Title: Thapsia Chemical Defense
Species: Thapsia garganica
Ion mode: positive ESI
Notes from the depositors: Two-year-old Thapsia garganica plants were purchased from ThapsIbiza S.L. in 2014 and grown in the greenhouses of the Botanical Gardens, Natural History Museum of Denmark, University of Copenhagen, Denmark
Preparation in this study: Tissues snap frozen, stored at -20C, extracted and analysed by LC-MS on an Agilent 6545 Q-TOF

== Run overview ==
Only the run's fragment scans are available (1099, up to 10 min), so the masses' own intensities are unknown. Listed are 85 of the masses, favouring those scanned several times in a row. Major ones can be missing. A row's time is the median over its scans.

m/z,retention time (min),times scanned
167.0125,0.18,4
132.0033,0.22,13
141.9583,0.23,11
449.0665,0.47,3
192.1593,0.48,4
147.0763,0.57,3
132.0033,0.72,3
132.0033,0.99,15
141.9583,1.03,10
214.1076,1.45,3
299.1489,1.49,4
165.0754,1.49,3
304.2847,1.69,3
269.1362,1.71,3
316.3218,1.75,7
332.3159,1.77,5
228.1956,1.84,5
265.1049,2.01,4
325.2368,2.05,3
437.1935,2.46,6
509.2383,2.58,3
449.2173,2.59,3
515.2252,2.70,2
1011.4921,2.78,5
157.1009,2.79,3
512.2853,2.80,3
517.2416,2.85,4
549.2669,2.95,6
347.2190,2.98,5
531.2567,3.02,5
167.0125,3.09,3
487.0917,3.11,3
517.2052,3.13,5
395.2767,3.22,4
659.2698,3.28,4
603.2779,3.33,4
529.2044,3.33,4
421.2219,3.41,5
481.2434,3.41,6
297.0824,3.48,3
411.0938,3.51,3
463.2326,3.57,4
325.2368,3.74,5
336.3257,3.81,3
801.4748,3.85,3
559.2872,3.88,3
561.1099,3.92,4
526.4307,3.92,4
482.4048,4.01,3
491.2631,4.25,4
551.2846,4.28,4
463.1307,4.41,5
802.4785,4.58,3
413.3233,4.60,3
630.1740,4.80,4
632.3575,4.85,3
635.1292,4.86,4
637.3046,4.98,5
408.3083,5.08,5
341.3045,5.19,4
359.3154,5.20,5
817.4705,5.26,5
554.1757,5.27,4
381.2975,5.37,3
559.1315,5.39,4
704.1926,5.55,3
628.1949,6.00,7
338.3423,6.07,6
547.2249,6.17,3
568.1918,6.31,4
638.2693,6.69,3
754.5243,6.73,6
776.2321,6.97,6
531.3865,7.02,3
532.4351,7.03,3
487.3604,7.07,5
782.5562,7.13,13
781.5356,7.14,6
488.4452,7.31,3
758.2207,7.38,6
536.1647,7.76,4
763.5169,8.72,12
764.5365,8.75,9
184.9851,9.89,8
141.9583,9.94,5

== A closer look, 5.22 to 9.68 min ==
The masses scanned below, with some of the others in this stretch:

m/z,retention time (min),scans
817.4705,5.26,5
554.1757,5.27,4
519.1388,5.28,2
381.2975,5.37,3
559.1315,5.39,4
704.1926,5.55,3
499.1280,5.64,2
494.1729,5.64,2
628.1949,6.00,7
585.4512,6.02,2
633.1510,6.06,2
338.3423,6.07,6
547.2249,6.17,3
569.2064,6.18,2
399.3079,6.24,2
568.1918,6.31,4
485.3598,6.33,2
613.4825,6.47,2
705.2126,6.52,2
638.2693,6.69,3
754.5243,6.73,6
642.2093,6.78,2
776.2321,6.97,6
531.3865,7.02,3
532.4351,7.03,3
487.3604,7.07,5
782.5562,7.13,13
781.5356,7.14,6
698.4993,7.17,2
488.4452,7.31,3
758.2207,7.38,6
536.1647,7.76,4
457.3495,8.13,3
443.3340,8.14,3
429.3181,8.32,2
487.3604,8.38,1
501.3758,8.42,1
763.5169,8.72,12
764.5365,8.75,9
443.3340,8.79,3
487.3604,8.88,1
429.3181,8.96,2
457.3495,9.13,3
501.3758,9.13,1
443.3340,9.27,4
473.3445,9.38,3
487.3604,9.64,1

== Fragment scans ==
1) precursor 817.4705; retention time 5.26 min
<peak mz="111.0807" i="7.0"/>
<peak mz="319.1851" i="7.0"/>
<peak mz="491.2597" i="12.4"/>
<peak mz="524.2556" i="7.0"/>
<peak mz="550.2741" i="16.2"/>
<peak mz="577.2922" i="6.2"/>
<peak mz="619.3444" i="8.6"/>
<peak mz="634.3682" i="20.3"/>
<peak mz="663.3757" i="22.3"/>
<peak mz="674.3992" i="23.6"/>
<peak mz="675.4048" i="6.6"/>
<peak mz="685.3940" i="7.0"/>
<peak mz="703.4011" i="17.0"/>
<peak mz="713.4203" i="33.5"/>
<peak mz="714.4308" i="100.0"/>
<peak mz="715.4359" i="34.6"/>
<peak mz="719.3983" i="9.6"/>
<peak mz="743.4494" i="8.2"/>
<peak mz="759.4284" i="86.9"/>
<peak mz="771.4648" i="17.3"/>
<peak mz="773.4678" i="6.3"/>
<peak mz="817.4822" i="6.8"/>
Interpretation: Tentative composition C43H70NaO13+. A better scan would help confirm this.
Peaks:
- 111.0807 C7H11O+
- 319.1851 C17H28NaO4+
- 663.3757 C36H55O11+
- 685.3940 C37H58NaO10+
- 771.4648 C42H68NaO11+ (loss of CH2O2)

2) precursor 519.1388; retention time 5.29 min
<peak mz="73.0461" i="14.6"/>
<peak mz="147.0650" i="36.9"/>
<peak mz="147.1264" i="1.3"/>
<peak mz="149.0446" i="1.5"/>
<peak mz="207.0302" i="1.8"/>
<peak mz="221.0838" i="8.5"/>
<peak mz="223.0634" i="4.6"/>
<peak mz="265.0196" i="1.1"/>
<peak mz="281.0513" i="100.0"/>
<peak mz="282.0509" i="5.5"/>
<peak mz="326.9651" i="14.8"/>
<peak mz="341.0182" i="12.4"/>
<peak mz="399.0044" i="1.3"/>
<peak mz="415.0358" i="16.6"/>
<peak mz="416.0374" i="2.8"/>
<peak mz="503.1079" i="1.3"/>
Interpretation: Reads as siloxane background ion.

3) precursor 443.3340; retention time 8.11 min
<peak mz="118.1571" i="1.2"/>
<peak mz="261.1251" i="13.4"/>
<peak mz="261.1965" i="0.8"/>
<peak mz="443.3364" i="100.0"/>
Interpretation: Tentative composition C23H48NaO6+. A better scan would help confirm this.

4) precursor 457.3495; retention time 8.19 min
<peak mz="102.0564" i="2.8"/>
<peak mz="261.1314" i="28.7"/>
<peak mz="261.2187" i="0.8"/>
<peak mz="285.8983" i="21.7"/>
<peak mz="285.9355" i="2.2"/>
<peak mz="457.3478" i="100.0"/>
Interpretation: Tentative composition C24H50NaO6+. A better scan would help confirm this.
Chance of each structure for C24H50O6 [M+Na]+:
- CCCCCCCCCCCCCCOCCOCCOCCOCCOCCO (0.25)
- none of these (0.75)
Peaks:
- 261.1314 C10H22NaO6+
- 457.3478 C24H50NaO6+ (precursor)

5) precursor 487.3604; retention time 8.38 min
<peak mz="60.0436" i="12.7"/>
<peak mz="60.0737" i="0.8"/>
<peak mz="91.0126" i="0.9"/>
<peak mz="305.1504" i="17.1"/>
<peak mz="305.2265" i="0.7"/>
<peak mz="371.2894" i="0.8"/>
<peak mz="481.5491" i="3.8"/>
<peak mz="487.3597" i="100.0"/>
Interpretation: Tentative composition C25H52NaO7+. A better scan would help confirm this.

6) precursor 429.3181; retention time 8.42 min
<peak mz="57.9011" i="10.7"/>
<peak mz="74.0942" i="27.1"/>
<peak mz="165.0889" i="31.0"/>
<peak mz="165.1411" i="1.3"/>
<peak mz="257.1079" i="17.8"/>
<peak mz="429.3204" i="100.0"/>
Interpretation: Tentative composition C22H46NaO6+. A better scan would help confirm this.

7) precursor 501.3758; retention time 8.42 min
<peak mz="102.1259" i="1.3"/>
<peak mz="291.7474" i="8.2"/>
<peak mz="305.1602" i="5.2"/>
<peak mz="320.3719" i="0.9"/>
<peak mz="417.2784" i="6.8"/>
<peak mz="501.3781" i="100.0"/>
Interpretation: Tentative composition C26H54NaO7+. A better scan would help confirm this.

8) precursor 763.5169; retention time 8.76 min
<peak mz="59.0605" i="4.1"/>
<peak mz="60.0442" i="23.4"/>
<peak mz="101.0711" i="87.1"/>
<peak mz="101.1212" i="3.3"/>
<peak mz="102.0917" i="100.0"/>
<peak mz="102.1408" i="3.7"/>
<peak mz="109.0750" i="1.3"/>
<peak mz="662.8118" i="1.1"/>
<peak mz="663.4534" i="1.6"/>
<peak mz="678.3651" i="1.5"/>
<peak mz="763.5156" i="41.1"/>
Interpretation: Fragments with one fitting formula: 102.0917 C5H12NO+, 101.0711 C4H9N2O+, 60.0442 C2H6NO+.

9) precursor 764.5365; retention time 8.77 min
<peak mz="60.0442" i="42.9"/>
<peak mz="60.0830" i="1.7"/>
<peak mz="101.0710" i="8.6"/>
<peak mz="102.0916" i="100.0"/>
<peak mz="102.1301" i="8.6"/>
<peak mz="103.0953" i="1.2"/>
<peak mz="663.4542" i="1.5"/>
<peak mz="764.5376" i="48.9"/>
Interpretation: Fragments with one fitting formula: 102.0916 C5H12NO+, 101.0710 C4H9N2O+, 60.0442 C2H6NO+.

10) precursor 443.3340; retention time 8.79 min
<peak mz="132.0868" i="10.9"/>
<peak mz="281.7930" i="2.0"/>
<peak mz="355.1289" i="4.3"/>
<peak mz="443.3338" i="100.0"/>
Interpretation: Tentative composition C23H48NaO6+. A better scan would help confirm this.

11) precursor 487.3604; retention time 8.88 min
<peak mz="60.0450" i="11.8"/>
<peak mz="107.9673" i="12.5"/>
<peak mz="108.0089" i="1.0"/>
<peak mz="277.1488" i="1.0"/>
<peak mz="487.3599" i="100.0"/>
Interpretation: Tentative composition C25H52NaO7+. A better scan would help confirm this.

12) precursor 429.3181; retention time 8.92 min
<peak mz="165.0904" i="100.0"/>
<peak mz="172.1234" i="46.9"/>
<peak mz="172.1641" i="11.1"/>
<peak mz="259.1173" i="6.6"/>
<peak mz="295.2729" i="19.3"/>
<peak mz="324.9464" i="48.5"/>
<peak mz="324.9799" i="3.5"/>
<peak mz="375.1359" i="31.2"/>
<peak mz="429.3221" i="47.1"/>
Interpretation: Tentative composition C22H46NaO6+. A better scan would help confirm this.
Peaks:
- 165.0904 C10H13O2+
- 172.1234 C13H16+•
- 429.3221 C22H46NaO6+ (precursor)

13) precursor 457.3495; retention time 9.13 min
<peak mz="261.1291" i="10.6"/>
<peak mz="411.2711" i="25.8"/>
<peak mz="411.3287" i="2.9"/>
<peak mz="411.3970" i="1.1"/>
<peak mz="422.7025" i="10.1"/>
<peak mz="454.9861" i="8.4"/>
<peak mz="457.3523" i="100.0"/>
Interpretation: Tentative composition C24H50NaO6+. A better scan would help confirm this.

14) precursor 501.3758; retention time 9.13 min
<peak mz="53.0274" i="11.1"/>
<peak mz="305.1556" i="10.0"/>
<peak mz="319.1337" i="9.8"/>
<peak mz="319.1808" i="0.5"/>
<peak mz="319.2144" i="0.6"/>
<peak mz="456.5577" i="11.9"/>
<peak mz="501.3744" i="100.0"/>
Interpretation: Tentative composition C26H54NaO7+.

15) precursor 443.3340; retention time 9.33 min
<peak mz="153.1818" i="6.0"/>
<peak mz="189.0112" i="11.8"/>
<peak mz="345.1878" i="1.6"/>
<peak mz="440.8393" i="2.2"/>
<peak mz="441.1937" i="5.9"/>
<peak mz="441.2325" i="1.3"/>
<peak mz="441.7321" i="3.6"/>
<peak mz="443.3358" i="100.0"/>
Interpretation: Tentative composition C23H48NaO6+. A better scan would help confirm this.

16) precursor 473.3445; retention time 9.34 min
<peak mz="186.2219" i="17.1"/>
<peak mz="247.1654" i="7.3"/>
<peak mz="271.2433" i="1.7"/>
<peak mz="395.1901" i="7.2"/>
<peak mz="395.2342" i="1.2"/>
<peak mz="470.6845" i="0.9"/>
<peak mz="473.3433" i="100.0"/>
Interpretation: Tentative composition C24H50NaO7+. A better scan would help confirm this.

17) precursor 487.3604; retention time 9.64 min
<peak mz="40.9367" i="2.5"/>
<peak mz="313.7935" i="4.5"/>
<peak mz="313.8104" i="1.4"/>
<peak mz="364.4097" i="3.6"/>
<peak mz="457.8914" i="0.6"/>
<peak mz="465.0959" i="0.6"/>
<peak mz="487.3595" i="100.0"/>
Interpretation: Tentative composition C25H52NaO7+. A better scan would help confirm this.

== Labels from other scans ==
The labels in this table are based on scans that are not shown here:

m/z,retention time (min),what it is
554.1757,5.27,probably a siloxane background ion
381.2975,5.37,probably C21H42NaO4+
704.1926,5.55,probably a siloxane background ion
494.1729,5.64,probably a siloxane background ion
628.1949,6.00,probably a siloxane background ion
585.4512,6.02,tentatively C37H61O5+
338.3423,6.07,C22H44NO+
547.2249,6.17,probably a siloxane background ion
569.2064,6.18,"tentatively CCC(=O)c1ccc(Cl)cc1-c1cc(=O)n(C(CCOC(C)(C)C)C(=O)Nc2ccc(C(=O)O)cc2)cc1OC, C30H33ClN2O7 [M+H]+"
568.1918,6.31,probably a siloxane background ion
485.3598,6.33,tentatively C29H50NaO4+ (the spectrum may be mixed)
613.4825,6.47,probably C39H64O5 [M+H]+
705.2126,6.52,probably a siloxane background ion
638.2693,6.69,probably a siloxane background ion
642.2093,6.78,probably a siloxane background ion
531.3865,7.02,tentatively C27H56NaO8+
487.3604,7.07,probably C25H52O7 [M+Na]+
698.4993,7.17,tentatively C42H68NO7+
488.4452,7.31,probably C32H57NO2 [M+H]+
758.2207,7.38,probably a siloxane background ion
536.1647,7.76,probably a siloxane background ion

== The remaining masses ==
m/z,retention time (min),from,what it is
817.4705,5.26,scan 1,tentatively C43H70NaO13+
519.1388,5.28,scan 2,probably a siloxane background ion
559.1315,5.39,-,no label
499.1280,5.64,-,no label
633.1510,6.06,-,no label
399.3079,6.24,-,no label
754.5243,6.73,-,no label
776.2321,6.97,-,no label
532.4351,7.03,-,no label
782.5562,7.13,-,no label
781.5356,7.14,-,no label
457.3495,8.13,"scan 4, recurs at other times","tentatively C24H50NaO6+ (perhaps background, or a peak's tail)"
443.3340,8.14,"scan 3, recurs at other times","tentatively C23H48NaO6+ (perhaps background, or a peak's tail)"
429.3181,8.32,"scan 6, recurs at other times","tentatively C22H46NaO6+ (perhaps background, or a peak's tail)"
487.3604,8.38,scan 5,tentatively C25H52NaO7+
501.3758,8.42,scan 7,tentatively C26H54NaO7+
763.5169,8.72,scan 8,no label
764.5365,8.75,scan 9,no label
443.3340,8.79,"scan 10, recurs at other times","tentatively C23H48NaO6+ (perhaps background, or a peak's tail)"
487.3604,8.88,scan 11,tentatively C25H52NaO7+
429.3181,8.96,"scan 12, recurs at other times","tentatively C22H46NaO6+ (perhaps background, or a peak's tail)"
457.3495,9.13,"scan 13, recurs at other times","tentatively C24H50NaO6+ (perhaps background, or a peak's tail)"
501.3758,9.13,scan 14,tentatively C26H54NaO7+
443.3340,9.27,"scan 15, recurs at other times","tentatively C23H48NaO6+ (perhaps background, or a peak's tail)"
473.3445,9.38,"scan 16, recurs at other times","tentatively C24H50NaO7+ (perhaps background, or a peak's tail)"
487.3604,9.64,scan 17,tentatively C25H52NaO7+